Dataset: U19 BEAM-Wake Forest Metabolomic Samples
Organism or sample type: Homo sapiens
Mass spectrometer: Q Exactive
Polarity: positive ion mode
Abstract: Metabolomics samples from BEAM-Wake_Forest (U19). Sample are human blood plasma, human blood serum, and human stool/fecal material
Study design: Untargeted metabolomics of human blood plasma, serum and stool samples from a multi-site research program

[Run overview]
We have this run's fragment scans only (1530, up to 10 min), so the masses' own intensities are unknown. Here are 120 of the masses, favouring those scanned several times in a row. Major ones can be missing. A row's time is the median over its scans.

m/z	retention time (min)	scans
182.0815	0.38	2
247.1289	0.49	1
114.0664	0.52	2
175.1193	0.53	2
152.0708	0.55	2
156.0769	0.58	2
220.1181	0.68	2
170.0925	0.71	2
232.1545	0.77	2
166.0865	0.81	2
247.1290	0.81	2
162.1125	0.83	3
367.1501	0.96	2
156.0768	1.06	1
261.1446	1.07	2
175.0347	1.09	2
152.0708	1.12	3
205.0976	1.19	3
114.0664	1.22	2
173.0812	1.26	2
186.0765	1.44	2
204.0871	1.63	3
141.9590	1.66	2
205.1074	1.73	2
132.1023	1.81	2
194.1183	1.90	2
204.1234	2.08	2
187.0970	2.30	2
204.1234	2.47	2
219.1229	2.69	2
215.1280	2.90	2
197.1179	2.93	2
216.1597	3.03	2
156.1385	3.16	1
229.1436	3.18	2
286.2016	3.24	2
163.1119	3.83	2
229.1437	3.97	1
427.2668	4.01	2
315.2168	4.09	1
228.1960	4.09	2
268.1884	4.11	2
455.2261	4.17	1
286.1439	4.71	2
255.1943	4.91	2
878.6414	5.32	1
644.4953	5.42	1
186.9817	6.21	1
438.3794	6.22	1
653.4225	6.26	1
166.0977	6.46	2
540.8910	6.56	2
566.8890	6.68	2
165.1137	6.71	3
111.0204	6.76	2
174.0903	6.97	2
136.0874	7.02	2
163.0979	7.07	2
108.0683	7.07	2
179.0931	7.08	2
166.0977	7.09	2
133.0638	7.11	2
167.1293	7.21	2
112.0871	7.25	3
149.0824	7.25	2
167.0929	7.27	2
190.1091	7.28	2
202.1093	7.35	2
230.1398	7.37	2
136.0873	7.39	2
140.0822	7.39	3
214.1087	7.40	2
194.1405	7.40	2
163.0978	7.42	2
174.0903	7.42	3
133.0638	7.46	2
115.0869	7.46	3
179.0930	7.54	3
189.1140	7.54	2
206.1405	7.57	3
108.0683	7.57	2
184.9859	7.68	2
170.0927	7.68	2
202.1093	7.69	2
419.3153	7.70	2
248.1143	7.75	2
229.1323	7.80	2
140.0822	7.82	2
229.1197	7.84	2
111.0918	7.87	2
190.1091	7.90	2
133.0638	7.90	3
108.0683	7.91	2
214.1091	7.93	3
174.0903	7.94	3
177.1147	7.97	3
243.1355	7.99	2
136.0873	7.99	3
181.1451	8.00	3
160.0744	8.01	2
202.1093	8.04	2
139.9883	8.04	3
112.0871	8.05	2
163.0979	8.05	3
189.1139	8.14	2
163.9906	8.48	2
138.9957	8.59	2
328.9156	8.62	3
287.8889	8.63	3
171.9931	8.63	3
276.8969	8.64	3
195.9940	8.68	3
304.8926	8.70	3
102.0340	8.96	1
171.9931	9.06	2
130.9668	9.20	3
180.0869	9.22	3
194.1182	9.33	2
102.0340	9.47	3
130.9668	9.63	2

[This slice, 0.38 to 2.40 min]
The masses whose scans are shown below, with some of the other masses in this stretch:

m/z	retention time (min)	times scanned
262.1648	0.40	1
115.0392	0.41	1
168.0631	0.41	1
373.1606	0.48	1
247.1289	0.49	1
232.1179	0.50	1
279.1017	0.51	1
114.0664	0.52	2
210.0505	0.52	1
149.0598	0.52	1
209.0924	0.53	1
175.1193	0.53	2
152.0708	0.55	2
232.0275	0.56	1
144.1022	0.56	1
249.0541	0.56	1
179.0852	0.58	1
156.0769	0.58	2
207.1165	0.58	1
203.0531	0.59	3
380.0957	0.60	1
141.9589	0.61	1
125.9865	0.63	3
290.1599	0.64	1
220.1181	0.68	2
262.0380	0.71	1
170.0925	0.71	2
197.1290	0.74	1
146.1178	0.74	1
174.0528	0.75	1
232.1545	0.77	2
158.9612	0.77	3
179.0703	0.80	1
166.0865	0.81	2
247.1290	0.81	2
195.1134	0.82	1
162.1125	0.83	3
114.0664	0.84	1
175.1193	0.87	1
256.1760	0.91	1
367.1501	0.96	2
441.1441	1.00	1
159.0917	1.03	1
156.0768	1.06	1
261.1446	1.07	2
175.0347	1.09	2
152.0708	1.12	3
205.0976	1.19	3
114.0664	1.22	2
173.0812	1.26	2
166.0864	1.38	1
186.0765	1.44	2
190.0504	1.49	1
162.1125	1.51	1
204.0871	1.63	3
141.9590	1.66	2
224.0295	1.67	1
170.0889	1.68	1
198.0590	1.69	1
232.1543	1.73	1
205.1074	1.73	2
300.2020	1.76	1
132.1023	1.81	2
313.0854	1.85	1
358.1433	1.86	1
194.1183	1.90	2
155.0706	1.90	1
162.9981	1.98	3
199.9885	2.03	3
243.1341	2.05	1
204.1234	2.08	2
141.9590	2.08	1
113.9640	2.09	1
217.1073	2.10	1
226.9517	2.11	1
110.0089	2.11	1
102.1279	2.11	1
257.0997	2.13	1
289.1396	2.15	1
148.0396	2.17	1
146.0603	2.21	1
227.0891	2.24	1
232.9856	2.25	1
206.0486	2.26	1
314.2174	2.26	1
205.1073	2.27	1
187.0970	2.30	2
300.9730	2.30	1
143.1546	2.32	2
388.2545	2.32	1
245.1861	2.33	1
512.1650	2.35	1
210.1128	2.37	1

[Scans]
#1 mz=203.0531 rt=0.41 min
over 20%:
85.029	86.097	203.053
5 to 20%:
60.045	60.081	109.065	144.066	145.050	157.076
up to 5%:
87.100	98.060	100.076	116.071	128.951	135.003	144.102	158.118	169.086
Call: Small ions: 157.076 C10H9N2+, 60.045 C2H6NO+. No formula scored well. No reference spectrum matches.

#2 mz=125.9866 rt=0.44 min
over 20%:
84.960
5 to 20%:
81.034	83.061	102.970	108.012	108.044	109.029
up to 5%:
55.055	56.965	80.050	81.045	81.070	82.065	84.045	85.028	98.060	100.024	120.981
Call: Probably not a sample metabolite as such: calcium adduct ion, CaC3H4NO2+. Confidence 0.65.

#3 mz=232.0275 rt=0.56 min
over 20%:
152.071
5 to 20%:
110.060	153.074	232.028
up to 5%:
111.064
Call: Paracetamol sulfate, CC(=O)Nc1ccc(OS(=O)(=O)O)cc1; C8H9NO5S, [M+H]+. No standard was run. Confidence 0.91.
Assigned peaks:
- m/z 110.060 C6H8NO+
- m/z 152.071 C8H10NO2+ (loss of SO3)
- m/z 232.028 C8H10NO5S+ (precursor)
Candidates for C8H9NO5S [M+H]+, with the chance of each:
- Paracetamol sulfate, CC(=O)Nc1ccc(OS(=O)(=O)O)cc1: 0.91
- something else: 0.09

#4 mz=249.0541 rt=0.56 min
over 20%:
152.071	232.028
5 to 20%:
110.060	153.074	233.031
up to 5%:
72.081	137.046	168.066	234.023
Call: Appears at about the same time as scan 3, and the two masses fit one molecule, C8H9NO5S, as [M+H]+ there and [M+NH4]+ here. [M+NH4]+ of C8H9NO5S: Paracetamol sulfate, CC(=O)Nc1ccc(OS(=O)(=O)O)cc1, or an isomer much like it. Confidence 0.95. Class: Organic sulfuric acids and derivatives.
Assigned peaks:
- m/z 110.060 C6H8NO+
- m/z 152.071 C8H10NO2+ (loss of H3NO3S)
- m/z 232.028 C8H10NO5S+ (loss of NH3)
Candidates for C8H9NO5S [M+NH4]+, with the chance of each:
- Paracetamol sulfate, CC(=O)Nc1ccc(OS(=O)(=O)O)cc1: 0.48
- something else: 0.52

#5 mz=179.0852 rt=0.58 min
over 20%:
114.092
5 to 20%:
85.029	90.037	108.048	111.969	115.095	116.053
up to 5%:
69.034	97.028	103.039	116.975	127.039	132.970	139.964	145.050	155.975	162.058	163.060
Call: Tentative formulas, best first: C6H15N2O2S+ 0.60. The first would be C6H14N2O2S as [M+H]+. Under C6H15N2O2S+: peaks explained: 116.053 C5H10NS+, 114.092 C6H12NO+, 108.048 C3H10NOS+, 90.037 C3H8NS+, 85.029 C4H5O2+. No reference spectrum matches.

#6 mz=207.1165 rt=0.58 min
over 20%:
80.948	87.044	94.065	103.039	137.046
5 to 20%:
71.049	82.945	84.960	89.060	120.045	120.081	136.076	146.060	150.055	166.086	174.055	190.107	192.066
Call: Small ions: 89.060 C4H9O2+, 87.044 C4H7O2+, 71.049 C4H7O+. No formula scored well. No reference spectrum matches.

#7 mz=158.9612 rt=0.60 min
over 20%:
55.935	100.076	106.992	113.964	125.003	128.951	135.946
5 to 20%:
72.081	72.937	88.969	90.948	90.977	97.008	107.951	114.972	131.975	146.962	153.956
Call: Reads as inorganic or metal-containing ion. Confidence 0.80.

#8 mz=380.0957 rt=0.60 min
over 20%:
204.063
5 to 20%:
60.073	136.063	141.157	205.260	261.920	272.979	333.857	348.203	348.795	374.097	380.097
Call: C15H19NNaO9+; most likely C15H19NO9 as [M+Na]+. No structure assigned. A better scan would help confirm this. Confidence 0.91.
Assigned peaks:
- m/z 204.063 C9H11NNaO3+
- m/z 380.097 C15H19NNaO9+ (precursor)

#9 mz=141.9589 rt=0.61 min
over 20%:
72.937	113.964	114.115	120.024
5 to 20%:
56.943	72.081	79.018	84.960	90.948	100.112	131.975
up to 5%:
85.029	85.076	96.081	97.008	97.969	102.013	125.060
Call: Reads as inorganic or metal-containing ion. Confidence 0.80.

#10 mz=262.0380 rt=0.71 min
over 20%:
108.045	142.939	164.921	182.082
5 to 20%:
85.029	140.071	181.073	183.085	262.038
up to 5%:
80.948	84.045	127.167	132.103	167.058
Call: C9H12NO6S+; most likely C9H11NO6S as [M+H]+. No structure assigned. Confidence 0.97.
Assigned peaks:
- m/z 85.029 C4H5O2+
- m/z 108.045 C6H6NO+
- m/z 140.071 C7H10NO2+
- m/z 182.082 C9H12NO3+ (loss of SO3)
- m/z 262.038 C9H12NO6S+ (precursor)
Candidates for C9H11NO6S [M+H]+, with the chance of each:
- (4-acetamido-2-methoxyphenyl) hydrogen sulfate, COc1cc(NC(C)=O)ccc1OS(=O)(=O)O: 0.28
- COc1ccc(NC(C)=O)cc1OS(=O)(=O)O (in silico): 0.15
- something else: 0.57

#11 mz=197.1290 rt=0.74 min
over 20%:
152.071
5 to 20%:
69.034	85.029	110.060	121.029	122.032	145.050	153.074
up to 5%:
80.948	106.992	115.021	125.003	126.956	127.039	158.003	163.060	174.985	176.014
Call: The ion is C10H17N2O2+. Confidence 0.97.
Assigned peaks:
- m/z 69.034 C4H5O+
- m/z 85.029 C4H5O2+
- m/z 110.060 C6H8NO+ (loss of C4H9NO)
- m/z 152.071 C8H10NO2+ (loss of C2H7N)
Candidates for C10H13NO2 [M+NH4]+, with the chance of each:
- phenacetin, CCOc1ccc(NC(C)=O)cc1: 0.21
- something else: 0.79

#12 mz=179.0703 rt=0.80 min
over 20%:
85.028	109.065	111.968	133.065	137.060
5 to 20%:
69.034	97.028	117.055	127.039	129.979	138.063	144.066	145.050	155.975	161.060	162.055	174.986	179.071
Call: C10H11O3+; most likely C10H10O3 as [M+H]+. No structure assigned. Confidence 0.91.
Assigned peaks:
- m/z 69.034 C4H5O+
- m/z 85.028 C4H5O2+ (loss of C6H6O)
- m/z 97.028 C5H5O2+ (loss of C5H6O)
- m/z 109.065 C7H9O+ (loss of C3H2O2)
- m/z 127.039 C6H7O3+ (loss of C4H4)
- m/z 133.065 C9H9O+ (loss of CH2O2)
- m/z 137.060 C8H9O2+ (loss of C2H2O)
- m/z 161.060 C10H9O2+ (loss of H2O)
- m/z 179.071 C10H11O3+ (precursor)

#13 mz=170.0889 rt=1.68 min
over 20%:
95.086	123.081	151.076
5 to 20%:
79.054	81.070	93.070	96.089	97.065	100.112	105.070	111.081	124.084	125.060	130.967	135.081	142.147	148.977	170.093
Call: Best ion formula, uncertain: C9H13O3+. What was isolated is the M+1 isotope of that ion. Confidence 0.81.

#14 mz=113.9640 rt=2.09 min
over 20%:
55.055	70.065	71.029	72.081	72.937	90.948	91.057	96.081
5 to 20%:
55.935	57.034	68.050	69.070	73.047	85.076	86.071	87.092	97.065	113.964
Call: Probably not a sample metabolite as such: iron adduct ion, FeC2H4NO+. A better scan would help confirm this. Confidence 0.95.

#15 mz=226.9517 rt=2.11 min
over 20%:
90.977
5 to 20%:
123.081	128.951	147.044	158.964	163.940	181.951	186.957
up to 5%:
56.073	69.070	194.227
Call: Reads as salt cluster ion. Confidence 0.80.

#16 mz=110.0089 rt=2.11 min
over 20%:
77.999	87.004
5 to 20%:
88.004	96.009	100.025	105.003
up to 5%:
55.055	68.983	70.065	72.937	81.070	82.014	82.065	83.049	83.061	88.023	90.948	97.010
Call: Probably not a sample metabolite as such: magnesium adduct ion, MgC3H4NO2+. Confidence 0.94.

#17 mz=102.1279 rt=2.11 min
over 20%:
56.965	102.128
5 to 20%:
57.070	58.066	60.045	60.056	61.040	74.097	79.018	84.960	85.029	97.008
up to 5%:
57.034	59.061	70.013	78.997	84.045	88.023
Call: C6H16N+; most likely C6H15N as [M+H]+. No structure assigned.

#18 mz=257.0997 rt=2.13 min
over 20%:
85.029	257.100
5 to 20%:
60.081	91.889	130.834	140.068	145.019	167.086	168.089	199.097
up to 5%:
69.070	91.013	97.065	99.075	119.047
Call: C10H18NaO6+; most likely C10H18O6 as [M+Na]+. No structure assigned. This ion alone may not settle the call. Confidence 0.92.
Assigned peaks:
- m/z 69.070 C5H9+
- m/z 85.029 C4H5O2+
- m/z 97.065 C6H9O+
- m/z 119.047 C6H8NaO+
- m/z 199.097 C10H15O4+
- m/z 257.100 C10H18NaO6+ (precursor)

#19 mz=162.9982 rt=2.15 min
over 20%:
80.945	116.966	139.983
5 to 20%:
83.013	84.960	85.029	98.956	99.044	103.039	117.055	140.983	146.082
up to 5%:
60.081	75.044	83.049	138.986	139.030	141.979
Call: Reads as inorganic or metal-containing ion. A better scan would help confirm this. Confidence 0.78.

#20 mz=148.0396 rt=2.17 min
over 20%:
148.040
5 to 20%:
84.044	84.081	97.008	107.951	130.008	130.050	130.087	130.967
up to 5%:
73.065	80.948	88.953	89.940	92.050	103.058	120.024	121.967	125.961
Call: Best ion formula, uncertain: C8H6NO2+. This spectrum alone may not be enough to confirm it.

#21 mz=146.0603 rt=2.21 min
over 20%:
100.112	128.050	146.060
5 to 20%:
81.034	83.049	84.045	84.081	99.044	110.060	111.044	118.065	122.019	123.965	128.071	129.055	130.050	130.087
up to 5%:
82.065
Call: Best ion formula, uncertain: C9H8NO+.

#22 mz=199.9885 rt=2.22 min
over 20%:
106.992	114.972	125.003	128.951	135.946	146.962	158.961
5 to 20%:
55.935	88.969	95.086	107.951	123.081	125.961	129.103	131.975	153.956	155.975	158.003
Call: Reads as inorganic or metal-containing ion. Confidence 0.80.

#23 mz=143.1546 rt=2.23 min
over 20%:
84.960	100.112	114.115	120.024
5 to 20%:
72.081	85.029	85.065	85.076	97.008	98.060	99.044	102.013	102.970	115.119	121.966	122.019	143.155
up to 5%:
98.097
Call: C8H19N2+; most likely C8H18N2 as [M+H]+. No structure assigned. Confidence 0.84.
Assigned peaks:
- m/z 72.081 C4H10N+ (loss of C4H9N)
- m/z 85.076 C4H9N2+ (loss of C4H10)
- m/z 98.097 C6H12N+ (loss of C2H7N)
- m/z 100.112 C6H14N+ (loss of C2H5N)
- m/z 143.155 C8H19N2+ (precursor)

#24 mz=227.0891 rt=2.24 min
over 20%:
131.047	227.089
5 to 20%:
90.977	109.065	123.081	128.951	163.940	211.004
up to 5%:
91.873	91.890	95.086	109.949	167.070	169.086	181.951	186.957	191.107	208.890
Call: C9H16NaO5+; most likely C9H16O5 as [M+Na]+. No structure assigned. This ion alone may not settle the call. Confidence 0.93.
Assigned peaks:
- m/z 95.086 C7H11+
- m/z 109.065 C7H9O+
- m/z 123.081 C8H11O+
- m/z 167.070 C9H11O3+
- m/z 169.086 C9H13O3+
- m/z 227.089 C9H16NaO5+ (precursor)

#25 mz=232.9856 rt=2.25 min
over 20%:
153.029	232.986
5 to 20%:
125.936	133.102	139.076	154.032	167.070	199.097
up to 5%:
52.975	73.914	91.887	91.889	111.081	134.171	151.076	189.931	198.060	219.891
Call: Precursor loses SO3 to 153.029. No formula scored well. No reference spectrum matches.

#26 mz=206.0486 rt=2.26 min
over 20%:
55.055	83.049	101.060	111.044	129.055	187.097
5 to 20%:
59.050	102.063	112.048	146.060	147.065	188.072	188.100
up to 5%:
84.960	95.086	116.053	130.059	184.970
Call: Tentative formulas, best first: C7H12NO4S+ 0.67. Under C7H12NO4S+: peaks explained: 147.065 C6H11O4+, 129.055 C6H9O3+, 111.044 C6H7O2+, 101.060 C5H9O2+, 83.049 C5H7O+, 59.050 C3H7O+, 55.055 C4H7+. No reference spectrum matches.

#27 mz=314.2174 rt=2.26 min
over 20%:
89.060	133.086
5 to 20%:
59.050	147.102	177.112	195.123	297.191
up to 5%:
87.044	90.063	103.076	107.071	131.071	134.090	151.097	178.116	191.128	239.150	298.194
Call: C13H32NO7+; most likely C13H28O7 as [M+NH4]+. No structure assigned. Confidence 1.00.
Assigned peaks:
- m/z 59.050 C3H7O+
- m/z 87.044 C4H7O2+
- m/z 89.060 C4H9O2+
- m/z 133.086 C6H13O3+
- m/z 147.102 C7H15O3+
- m/z 195.123 C8H19O5+
- m/z 297.191 C13H29O7+ (loss of NH3)

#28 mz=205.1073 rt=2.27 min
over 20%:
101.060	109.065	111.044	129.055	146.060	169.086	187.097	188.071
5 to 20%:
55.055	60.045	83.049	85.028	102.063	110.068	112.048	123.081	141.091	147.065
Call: Appears at about the same time as scan 24, and together they fit one molecule, C9H16O5, as [M+Na]+ there and [M+H]+ here. That would make the ion C9H17O5+.
Assigned peaks:
- m/z 55.055 C4H7+
- m/z 83.049 C5H7O+
- m/z 85.028 C4H5O2+
- m/z 101.060 C5H9O2+
- m/z 109.065 C7H9O+
- m/z 111.044 C6H7O2+
- m/z 123.081 C8H11O+
- m/z 129.055 C6H9O3+ (loss of C3H8O2)
- m/z 141.091 C8H13O2+ (loss of CH2O2 + H2O)
- m/z 147.065 C6H11O4+ (loss of C3H6O)
- m/z 169.086 C9H13O3+ (loss of 2 H2O)
- m/z 187.097 C9H15O4+ (loss of H2O)

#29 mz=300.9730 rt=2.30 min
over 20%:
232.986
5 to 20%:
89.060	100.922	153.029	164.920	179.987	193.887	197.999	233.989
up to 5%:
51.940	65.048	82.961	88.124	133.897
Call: Reads as inorganic or metal-containing ion. Confidence 0.80.

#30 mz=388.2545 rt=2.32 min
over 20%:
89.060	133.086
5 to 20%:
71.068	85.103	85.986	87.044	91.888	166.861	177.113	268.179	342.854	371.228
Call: [M+NH4]+ of C16H34O9, probably Octaethylene glycol, OCCOCCOCCOCCOCCOCCOCCOCCO. Confidence 0.73. Class: Organooxygen compounds.
Assigned peaks:
- m/z 87.044 C4H7O2+
- m/z 89.060 C4H9O2+
- m/z 133.086 C6H13O3+
- m/z 177.113 C8H17O4+
- m/z 371.228 C16H35O9+ (loss of NH3)
Candidates for C16H34O9 [M+NH4]+, with the chance of each:
- Octaethylene glycol, OCCOCCOCCOCCOCCOCCOCCOCCO: 0.73
- something else: 0.27

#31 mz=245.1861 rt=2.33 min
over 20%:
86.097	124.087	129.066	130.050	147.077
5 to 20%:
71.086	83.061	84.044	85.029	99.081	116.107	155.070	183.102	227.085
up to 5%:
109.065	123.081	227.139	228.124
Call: [M+H]+ of C12H24N2O3; probably Leucylleucine, CC(C)CC(N)C(=O)NC(CC(C)C)C(=O)O or a near isomer. Confidence 0.70. Class: Carboxylic acids and derivatives. A better scan would help confirm this.
Assigned peaks:
- m/z 71.086 C5H11+
- m/z 83.061 C4H7N2+
- m/z 84.044 C4H6NO+
- m/z 85.029 C4H5O2+
- m/z 86.097 C5H12N+
- m/z 99.081 C6H11O+
- m/z 109.065 C7H9O+
- m/z 116.107 C6H14NO+
- m/z 123.081 C8H11O+
- m/z 129.066 C5H9N2O2+
- m/z 130.050 C5H8NO3+
- m/z 147.077 C5H11N2O3+ (loss of C7H14)
Candidates for C12H24N2O3 [M+H]+, with the chance of each:
- Leucylleucine, CC(C)CC(N)C(=O)NC(CC(C)C)C(=O)O: 0.47
- H-Leu-Ile-OH, CCC(C)C(NC(=O)C(N)CC(C)C)C(=O)O: 0.04
- H-Ile-Leu-OH, CCC(C)C(N)C(=O)NC(CC(C)C)C(=O)O: 0.04
- Isoleucylisoleucine, CCC(C)C(N)C(=O)NC(C(=O)O)C(C)CC: 0.03
- something else: 0.42

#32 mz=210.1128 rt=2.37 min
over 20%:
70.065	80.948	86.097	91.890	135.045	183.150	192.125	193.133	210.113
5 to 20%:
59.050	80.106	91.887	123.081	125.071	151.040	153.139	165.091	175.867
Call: C11H16NO3+; most likely C11H15NO3 as [M+H]+. No structure assigned.

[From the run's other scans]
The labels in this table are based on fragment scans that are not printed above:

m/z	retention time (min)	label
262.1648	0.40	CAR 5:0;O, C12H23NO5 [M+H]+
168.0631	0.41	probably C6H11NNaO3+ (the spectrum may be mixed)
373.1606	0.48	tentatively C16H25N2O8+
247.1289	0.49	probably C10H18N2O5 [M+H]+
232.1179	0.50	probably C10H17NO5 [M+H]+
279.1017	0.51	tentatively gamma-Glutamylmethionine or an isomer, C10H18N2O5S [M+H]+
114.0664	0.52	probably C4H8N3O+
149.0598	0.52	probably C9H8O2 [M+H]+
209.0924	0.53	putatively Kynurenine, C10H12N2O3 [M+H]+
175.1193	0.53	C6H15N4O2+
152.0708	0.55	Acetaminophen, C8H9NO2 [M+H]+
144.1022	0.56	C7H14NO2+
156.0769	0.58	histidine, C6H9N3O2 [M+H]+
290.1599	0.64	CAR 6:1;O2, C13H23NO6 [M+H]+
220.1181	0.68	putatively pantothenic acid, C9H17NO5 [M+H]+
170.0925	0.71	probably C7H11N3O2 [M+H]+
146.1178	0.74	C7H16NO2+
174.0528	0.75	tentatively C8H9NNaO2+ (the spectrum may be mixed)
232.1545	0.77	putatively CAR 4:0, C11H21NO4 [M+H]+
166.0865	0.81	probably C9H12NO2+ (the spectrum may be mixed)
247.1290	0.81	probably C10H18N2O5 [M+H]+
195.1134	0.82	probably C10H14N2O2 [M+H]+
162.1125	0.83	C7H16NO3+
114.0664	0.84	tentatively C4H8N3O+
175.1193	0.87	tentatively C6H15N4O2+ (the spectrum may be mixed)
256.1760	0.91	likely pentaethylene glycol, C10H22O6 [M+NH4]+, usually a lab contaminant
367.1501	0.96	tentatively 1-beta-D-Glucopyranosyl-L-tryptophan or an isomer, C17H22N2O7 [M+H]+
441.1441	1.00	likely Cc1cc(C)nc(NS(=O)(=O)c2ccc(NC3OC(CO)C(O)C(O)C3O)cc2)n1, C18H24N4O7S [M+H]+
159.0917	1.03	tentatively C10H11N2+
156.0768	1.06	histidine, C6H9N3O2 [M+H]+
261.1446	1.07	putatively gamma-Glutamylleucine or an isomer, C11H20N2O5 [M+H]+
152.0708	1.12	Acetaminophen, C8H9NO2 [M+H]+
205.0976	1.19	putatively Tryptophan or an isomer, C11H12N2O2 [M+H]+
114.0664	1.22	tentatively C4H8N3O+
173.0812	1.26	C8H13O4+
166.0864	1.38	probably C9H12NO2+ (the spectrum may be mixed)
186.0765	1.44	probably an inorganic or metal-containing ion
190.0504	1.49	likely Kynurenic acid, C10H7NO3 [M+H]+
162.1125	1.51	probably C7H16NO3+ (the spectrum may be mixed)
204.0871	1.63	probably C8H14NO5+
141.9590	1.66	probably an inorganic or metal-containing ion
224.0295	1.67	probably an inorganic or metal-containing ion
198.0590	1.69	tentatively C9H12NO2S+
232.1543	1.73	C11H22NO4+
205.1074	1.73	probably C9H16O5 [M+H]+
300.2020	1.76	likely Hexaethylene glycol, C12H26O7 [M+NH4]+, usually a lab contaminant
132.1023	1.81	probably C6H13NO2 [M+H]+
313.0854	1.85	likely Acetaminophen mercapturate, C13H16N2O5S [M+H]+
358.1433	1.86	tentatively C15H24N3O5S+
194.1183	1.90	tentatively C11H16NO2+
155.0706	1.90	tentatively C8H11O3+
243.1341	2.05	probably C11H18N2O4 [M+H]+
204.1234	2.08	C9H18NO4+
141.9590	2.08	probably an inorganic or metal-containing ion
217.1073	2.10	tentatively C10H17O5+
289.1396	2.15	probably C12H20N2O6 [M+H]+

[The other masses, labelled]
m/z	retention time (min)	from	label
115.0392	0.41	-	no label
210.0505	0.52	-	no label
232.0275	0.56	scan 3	Paracetamol sulfate, C8H9NO5S [M+H]+
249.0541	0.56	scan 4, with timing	probably [M+NH4]+ of the molecule that gives 232.0275 (Paracetamol sulfate)
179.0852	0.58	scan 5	no label
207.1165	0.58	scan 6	no label
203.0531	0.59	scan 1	no label
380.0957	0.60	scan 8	probably C15H19NO9 [M+Na]+
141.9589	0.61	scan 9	probably an inorganic or metal-containing ion
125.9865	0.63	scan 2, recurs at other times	probably a calcium adduct ion (perhaps background, or a peak's tail)
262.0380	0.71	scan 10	probably C9H11NO6S [M+H]+
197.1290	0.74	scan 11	C10H17N2O2+
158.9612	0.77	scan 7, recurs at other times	probably an inorganic or metal-containing ion (perhaps background, or a peak's tail)
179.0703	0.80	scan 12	probably C10H10O3 [M+H]+
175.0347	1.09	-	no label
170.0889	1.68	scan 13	perhaps an isotope peak of C9H13O3+
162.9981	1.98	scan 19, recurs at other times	probably an inorganic or metal-containing ion (perhaps background, or a peak's tail)
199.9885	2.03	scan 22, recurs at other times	probably an inorganic or metal-containing ion (perhaps background, or a peak's tail)
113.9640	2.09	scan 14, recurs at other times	probably an iron adduct ion (perhaps background, or a peak's tail)
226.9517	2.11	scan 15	probably a salt cluster ion
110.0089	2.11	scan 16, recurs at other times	probably a magnesium adduct ion (perhaps background, or a peak's tail)
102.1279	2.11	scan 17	probably C6H15N [M+H]+
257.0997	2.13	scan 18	probably C10H18O6 [M+Na]+
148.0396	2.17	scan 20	tentatively C8H6NO2+
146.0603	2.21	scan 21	tentatively C9H8NO+
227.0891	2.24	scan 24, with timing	probably [M+Na]+ of the molecule that gives 205.1073 (C9H16O5)
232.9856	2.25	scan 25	no label
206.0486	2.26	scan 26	no label
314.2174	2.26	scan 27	probably C13H28O7 [M+NH4]+
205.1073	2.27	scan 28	probably C9H16O5 [M+H]+
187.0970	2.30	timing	probably [M+H-H2O]+ of the molecule that gives 205.1073 (C9H16O5)
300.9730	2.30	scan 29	probably an inorganic or metal-containing ion
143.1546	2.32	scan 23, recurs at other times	probably C8H18N2 [M+H]+ (perhaps background, or a peak's tail)
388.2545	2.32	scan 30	likely Octaethylene glycol, C16H34O9 [M+NH4]+, usually a lab contaminant
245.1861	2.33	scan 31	likely Leucylleucine or an isomer, C12H24N2O3 [M+H]+
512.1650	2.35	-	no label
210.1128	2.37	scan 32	probably C11H15NO3 [M+H]+

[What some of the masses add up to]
- At 0.56 min, 2 masses probably come from one molecule, Paracetamol sulfate (C8H9NO5S): 232.0275 [M+H]+ and 249.0541 [M+NH4]+.
- At 2.27 min, 3 masses probably come from one molecule, C9H16O5: 205.1073 [M+H]+, 227.0891 [M+Na]+ and 187.0970 [M+H-H2O]+.